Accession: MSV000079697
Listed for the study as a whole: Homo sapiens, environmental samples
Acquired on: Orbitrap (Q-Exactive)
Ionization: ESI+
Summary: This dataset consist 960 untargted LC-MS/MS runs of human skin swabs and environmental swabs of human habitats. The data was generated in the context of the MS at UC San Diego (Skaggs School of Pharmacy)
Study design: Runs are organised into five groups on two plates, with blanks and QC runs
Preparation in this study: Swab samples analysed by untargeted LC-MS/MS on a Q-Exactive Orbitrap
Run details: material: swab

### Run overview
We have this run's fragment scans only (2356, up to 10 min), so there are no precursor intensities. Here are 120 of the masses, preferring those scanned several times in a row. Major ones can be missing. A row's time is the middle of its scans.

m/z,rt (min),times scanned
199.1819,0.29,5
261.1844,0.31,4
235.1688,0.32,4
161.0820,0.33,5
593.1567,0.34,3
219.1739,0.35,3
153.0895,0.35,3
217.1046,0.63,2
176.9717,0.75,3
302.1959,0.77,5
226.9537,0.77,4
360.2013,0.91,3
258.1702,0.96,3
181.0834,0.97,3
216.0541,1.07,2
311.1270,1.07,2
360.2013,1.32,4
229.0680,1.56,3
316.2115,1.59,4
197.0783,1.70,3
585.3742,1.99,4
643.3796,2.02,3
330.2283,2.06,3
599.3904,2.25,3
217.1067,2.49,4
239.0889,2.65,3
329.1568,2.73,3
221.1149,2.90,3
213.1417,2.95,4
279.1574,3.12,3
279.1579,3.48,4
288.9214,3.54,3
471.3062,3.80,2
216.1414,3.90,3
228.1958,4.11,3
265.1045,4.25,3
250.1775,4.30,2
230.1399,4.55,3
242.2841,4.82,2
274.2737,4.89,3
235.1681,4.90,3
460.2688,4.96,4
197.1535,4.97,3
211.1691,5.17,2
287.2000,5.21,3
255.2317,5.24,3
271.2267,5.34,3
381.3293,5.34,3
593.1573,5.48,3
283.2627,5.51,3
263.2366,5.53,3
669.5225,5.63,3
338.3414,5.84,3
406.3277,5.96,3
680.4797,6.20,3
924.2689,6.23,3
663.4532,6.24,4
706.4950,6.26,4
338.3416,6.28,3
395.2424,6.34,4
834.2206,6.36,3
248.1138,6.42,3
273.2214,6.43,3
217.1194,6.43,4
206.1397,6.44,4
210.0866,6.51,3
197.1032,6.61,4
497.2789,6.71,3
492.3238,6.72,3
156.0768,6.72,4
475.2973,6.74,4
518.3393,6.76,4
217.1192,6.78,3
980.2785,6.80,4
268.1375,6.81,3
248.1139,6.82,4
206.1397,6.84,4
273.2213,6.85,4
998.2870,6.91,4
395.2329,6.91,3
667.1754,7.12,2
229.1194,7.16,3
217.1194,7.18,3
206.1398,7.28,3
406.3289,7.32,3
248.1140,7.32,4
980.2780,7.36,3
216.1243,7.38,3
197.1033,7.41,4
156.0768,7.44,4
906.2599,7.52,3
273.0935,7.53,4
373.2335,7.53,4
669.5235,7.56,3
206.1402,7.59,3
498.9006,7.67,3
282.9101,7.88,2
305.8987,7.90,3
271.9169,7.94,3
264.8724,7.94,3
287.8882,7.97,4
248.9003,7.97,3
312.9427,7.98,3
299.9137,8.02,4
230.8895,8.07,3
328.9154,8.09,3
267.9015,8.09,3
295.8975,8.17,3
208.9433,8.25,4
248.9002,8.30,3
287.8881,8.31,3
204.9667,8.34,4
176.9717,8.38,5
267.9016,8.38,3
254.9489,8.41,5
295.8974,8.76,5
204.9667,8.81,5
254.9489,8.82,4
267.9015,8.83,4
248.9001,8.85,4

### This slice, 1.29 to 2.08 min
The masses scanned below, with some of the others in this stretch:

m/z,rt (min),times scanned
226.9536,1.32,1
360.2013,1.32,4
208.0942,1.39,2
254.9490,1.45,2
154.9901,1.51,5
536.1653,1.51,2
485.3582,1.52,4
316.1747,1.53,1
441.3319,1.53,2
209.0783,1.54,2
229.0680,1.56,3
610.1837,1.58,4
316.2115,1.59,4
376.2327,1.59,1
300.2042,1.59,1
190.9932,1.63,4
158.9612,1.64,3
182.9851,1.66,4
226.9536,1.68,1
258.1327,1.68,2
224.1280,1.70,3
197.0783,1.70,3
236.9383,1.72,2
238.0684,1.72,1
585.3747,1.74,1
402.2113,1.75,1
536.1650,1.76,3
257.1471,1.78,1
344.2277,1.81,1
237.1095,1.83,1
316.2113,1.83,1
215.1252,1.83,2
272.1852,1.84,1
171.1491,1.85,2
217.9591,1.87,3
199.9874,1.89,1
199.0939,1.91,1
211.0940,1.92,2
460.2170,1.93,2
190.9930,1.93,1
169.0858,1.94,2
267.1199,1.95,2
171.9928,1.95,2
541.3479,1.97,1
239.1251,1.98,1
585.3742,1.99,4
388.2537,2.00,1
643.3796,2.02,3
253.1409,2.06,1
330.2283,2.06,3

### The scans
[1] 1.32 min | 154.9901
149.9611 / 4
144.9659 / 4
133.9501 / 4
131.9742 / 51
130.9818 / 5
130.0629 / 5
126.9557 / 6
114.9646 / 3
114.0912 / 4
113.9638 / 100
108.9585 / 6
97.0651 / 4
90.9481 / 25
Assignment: Likely inorganic or metal-containing ion. Estimated probability 0.80.

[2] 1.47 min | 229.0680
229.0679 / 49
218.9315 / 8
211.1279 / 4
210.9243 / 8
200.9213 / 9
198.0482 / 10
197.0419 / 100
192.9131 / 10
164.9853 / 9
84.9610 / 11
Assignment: Tentative composition C8H14NaO6+. A better scan would help confirm this. Estimated probability 0.72.
Annotated peaks: 197.0419 C7H10NaO5+; 229.0679 C8H14NaO6+ precursor

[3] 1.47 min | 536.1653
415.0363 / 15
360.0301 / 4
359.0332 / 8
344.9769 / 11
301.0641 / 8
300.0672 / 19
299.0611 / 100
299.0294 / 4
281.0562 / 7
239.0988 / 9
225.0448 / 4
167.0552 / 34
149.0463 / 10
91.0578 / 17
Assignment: Likely siloxane background ion. Estimated probability 0.95.

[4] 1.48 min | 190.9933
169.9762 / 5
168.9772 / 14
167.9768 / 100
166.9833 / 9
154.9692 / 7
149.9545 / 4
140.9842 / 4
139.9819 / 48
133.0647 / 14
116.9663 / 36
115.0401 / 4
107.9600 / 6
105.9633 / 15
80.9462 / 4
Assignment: Likely inorganic or metal-containing ion. Estimated probability 0.80.

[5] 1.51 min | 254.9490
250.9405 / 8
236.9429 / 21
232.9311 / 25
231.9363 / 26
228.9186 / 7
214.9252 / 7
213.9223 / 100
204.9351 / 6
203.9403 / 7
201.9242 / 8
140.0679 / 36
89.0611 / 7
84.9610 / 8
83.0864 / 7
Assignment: Likely inorganic or metal-containing ion. Estimated probability 0.80.

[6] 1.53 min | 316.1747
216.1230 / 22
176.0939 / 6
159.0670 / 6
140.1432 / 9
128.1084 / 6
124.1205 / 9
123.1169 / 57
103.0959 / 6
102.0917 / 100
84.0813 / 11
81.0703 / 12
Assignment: Tentative formulas, best first: C15H26NO6+, score 0.71. If C15H26NO6+: fragment formulas: 216.1230 C10H18NO4+, 140.1432 C9H18N+, 123.1169 C9H15+, 102.0917 C5H12NO+, 84.0813 C5H10N+, 81.0703 C6H9+.

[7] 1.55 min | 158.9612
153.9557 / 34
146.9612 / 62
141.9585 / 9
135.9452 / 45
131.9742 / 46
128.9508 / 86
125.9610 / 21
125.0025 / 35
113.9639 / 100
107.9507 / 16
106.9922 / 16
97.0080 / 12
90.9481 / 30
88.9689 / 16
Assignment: Likely inorganic or metal-containing ion. Estimated probability 0.80.

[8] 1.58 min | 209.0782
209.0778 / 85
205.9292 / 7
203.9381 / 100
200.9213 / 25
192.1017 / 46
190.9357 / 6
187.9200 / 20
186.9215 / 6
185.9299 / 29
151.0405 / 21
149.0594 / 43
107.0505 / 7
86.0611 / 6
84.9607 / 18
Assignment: The ion is C9H14NaO4+. Another ion of the same compound would help confirm this. Some main peaks are unassigned, so the spectrum may be mixed.

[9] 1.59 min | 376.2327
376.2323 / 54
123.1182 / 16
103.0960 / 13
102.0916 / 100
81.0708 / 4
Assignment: Fragments with one fitting formula: 102.0916 C5H12NO+. Tentative formulas, best first: C18H34NO7+, score 0.20.

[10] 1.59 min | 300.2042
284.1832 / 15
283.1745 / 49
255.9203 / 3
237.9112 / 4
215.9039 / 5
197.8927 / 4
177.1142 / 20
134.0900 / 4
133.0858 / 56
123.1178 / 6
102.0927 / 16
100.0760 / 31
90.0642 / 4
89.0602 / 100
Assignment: Fragments with one fitting formula: 100.0760 C5H10NO+, 89.0602 C4H9O2+. Possible markers: 89.0602 (polyethylene glycol unit).

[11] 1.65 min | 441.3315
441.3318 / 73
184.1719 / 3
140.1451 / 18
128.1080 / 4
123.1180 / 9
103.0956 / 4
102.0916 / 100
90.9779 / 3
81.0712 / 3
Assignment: Tentative composition C24H45N2O5+. Another ion of the same compound would help confirm this. Estimated probability 0.62.
Annotated peaks: 102.0916 C5H12NO+; 123.1180 C9H15+; 441.3318 C24H45N2O5+ precursor

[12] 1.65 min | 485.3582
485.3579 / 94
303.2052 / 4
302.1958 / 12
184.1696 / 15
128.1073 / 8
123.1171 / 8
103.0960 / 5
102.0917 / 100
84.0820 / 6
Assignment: Likely CC1(C)CC(OC(=O)CCC(=O)OC2CC(C)(C)N(CCO)C(C)(C)C2)CC(C)(C)N1CCO (C26H48N2O6, [M+H]+). Estimated probability 0.72. Class: Piperidines.
Annotated peaks: 102.0917 C5H12NO+; 123.1171 C9H15+; 128.1073 C7H14NO+; 184.1696 C11H22NO+ from *C1CC(C)(C)N(CCO)C(C)(C)C1; 302.1958 C15H28NO5+ from *OC(=O)CCC(=O)OC1CC(C)(C)N(CCO)C(C)(C)C1; 485.3579 C26H49N2O6+ precursor
Chance of each structure for C26H48N2O6 [M+H]+: 0.72 CC1(C)CC(OC(=O)CCC(=O)OC2CC(C)(C)N(CCO)C(C)(C)C2)CC(C)(C)N1CCO; 0.04 CCON1C(C)(C)CC(OC(=O)CCC(=O)OC2CC(C)(C)N(OCC)C(C)(C)C2)CC1(C)C; 0.24 something else

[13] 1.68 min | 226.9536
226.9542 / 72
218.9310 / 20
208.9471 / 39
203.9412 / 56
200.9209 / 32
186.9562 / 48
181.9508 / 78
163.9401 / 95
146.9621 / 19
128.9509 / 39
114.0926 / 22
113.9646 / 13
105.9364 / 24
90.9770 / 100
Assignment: Likely salt cluster ion. Estimated probability 0.80.

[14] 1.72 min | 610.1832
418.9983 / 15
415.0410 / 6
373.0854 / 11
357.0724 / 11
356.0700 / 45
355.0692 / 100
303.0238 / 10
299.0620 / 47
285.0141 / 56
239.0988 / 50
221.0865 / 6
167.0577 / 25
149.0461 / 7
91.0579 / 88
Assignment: Likely siloxane background ion. Estimated probability 0.95.

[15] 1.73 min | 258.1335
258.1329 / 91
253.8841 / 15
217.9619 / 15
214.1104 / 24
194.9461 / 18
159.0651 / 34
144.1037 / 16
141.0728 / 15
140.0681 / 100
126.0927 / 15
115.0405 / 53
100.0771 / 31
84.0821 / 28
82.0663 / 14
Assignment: Tentative composition C12H20NO5+. Another ion of the same compound would help confirm this.

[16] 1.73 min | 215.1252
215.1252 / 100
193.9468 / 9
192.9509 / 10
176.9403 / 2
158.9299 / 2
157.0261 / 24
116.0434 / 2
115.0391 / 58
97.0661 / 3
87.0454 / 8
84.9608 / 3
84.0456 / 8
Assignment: Tentative composition C9H20NaO4+. Another ion of the same compound would help confirm this.

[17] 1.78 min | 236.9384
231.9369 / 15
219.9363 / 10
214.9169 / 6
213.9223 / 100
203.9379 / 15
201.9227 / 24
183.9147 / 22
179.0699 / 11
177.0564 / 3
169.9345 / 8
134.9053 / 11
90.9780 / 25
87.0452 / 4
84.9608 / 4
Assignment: Likely inorganic or metal-containing ion. Estimated probability 0.80.

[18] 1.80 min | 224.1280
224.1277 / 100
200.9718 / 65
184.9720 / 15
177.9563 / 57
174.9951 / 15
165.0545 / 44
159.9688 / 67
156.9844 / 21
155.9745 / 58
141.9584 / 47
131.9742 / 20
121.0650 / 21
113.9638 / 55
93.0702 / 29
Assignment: The ion is C12H18NO3+. A better scan would help confirm this. Some main peaks are unassigned, so the spectrum may be mixed.

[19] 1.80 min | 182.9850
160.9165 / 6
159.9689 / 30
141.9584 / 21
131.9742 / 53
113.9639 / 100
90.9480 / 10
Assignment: Likely inorganic or metal-containing ion. Estimated probability 0.80.

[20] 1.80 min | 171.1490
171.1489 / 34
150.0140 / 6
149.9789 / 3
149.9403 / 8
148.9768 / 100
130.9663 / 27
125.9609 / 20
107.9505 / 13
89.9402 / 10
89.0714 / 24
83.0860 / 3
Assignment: The ion is C9H19N2O+. A better scan would help confirm this. Some main peaks are unassigned, so the spectrum may be mixed.

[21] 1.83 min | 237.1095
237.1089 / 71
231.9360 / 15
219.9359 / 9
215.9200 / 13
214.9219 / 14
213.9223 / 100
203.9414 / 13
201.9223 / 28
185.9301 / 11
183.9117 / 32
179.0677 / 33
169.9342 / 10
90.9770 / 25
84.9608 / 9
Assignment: Likely inorganic or metal-containing ion. Estimated probability 0.80.

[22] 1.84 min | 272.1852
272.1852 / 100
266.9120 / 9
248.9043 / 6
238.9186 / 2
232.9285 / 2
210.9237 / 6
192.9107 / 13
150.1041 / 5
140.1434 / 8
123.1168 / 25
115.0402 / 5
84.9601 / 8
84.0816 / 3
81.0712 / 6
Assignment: Likely formula C14H25NO4 ([M+H]+, ion C14H26NO4+).

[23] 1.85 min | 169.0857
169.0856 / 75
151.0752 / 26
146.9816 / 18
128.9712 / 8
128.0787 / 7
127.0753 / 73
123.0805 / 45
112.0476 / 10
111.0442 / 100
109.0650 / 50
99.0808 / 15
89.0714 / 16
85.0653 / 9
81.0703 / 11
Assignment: Likely formula C9H12O3 ([M+H]+, ion C9H13O3+). Estimated probability 0.86.
Annotated peaks: 81.0703 C6H9+; 85.0653 C5H9O+; 99.0808 C6H11O+; 109.0650 C7H9O+; 111.0442 C6H7O2+; 123.0805 C8H11O+; 127.0753 C7H11O2+; 151.0752 C9H11O2+; 169.0856 C9H13O3+ precursor
Chance of each structure for C9H12O3 [M+H]+: 0.04 2-methyl-2-(2-oxopropyl)cyclopentane-1,3-dione, CC(=O)CC1(C)C(=O)CCC1=O; 0.04 2-(3-oxobutyl)cyclopentane-1,3-dione, CC(=O)CCC1C(=O)CCC1=O; 0.03 2-acetyl-5-methylcyclohexane-1,3-dione, CC(=O)C1C(=O)CC(C)CC1=O; 0.89 something else

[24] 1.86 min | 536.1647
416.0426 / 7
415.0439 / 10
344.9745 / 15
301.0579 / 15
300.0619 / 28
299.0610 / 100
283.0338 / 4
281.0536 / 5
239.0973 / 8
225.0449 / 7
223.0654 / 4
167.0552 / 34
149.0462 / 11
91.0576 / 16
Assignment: Likely siloxane background ion. Estimated probability 0.95.

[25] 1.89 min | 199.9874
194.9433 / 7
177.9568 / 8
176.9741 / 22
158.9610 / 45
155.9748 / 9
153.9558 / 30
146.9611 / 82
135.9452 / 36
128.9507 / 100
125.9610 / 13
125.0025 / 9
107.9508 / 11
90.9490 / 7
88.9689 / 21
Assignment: Likely inorganic or metal-containing ion. Estimated probability 0.80.

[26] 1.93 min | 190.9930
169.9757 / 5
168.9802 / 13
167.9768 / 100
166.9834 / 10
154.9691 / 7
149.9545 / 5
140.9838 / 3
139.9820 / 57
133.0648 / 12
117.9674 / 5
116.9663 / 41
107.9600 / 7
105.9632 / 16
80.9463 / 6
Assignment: Likely inorganic or metal-containing ion. Estimated probability 0.80.

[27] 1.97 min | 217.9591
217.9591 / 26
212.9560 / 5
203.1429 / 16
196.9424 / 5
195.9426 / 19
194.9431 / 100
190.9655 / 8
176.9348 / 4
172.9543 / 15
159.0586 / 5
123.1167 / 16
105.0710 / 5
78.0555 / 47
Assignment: Likely inorganic or metal-containing ion. Estimated probability 0.80.

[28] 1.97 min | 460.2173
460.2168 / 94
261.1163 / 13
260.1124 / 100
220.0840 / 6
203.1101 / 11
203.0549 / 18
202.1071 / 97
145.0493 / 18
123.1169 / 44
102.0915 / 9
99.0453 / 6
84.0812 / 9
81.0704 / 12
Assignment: Tentative composition C21H34NO10+. Estimated probability 0.58.
Annotated peaks: 81.0704 C6H9+; 84.0812 C5H10N+; 102.0915 C5H12NO+; 123.1169 C9H15+; 145.0493 C6H9O4+; 202.1071 C9H16NO4+; 203.0549 C8H11O6+; 260.1124 C11H18NO6+; 460.2168 C21H34NO10+ precursor
Chance of each structure for C21H33NO10 [M+H]+: 0.11 CC1(C)CC(OC(=O)CCC(=O)O)CC(C)(C)N1CCOC(=O)CCC(=O)OCC(=O)O (in silico); 0.89 something else

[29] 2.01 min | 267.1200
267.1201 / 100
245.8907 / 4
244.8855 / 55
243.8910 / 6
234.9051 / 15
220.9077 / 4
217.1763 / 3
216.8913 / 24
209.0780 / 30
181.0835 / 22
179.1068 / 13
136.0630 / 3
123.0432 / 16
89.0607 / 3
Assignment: Tentative composition C12H20NaO5+. A better scan would help confirm this.

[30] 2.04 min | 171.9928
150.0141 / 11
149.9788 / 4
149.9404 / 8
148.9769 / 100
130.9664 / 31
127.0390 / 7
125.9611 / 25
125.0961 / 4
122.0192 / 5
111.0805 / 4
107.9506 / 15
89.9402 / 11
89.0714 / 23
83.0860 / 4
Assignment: Likely inorganic or metal-containing ion. Estimated probability 0.80.

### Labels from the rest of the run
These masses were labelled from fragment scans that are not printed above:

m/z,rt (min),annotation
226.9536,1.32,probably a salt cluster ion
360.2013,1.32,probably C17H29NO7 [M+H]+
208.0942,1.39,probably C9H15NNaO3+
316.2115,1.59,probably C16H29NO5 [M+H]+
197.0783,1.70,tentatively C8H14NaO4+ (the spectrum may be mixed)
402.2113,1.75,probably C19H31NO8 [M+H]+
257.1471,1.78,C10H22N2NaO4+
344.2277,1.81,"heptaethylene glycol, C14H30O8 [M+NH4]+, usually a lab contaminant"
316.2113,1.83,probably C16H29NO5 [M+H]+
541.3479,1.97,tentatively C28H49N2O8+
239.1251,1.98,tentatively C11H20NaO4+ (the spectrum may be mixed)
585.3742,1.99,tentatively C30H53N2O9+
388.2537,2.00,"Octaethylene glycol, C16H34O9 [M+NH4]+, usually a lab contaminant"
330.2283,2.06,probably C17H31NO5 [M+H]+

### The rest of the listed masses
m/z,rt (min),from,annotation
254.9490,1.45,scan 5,probably an inorganic or metal-containing ion
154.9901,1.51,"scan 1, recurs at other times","probably an inorganic or metal-containing ion (perhaps background, or a peak's tail)"
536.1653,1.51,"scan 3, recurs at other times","probably a siloxane background ion (perhaps background, or a peak's tail)"
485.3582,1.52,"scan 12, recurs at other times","likely CC1(C)CC(OC(=O)CCC(=O)OC2CC(C)(C)N(CCO)C(C)(C)C2)CC(C)(C)N1CCO, C26H48N2O6 [M+H]+, usually a lab contaminant (perhaps background, or a peak's tail)"
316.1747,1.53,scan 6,no label
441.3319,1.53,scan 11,tentatively C24H45N2O5+
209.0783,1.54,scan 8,probably C9H14NaO4+ (the spectrum may be mixed)
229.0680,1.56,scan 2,tentatively C8H14NaO6+
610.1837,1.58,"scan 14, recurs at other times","probably a siloxane background ion (perhaps background, or a peak's tail)"
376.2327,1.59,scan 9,no label
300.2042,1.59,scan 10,no label
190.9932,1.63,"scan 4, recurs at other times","probably an inorganic or metal-containing ion (perhaps background, or a peak's tail)"
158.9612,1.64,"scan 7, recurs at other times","probably an inorganic or metal-containing ion (perhaps background, or a peak's tail)"
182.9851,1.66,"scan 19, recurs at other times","probably an inorganic or metal-containing ion (perhaps background, or a peak's tail)"
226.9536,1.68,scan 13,probably a salt cluster ion
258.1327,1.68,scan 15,tentatively C12H20NO5+
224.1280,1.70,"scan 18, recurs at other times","probably C12H18NO3+ (the spectrum may be mixed) (perhaps background, or a peak's tail)"
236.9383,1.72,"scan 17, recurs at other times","probably an inorganic or metal-containing ion (perhaps background, or a peak's tail)"
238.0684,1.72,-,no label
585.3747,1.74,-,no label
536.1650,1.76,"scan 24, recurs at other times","probably a siloxane background ion (perhaps background, or a peak's tail)"
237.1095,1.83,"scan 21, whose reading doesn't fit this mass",no label
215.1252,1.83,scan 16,tentatively C9H20NaO4+
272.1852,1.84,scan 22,probably C14H25NO4 [M+H]+
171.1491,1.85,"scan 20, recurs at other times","probably C9H19N2O+ (the spectrum may be mixed) (perhaps background, or a peak's tail)"
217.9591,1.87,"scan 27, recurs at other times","probably an inorganic or metal-containing ion (perhaps background, or a peak's tail)"
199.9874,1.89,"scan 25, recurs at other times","probably an inorganic or metal-containing ion (perhaps background, or a peak's tail)"
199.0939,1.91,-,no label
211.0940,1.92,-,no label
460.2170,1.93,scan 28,tentatively C21H34NO10+
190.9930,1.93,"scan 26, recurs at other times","probably an inorganic or metal-containing ion (perhaps background, or a peak's tail)"
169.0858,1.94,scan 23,probably C9H12O3 [M+H]+
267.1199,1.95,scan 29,tentatively C12H20NaO5+
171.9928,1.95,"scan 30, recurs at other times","probably an inorganic or metal-containing ion (perhaps background, or a peak's tail)"
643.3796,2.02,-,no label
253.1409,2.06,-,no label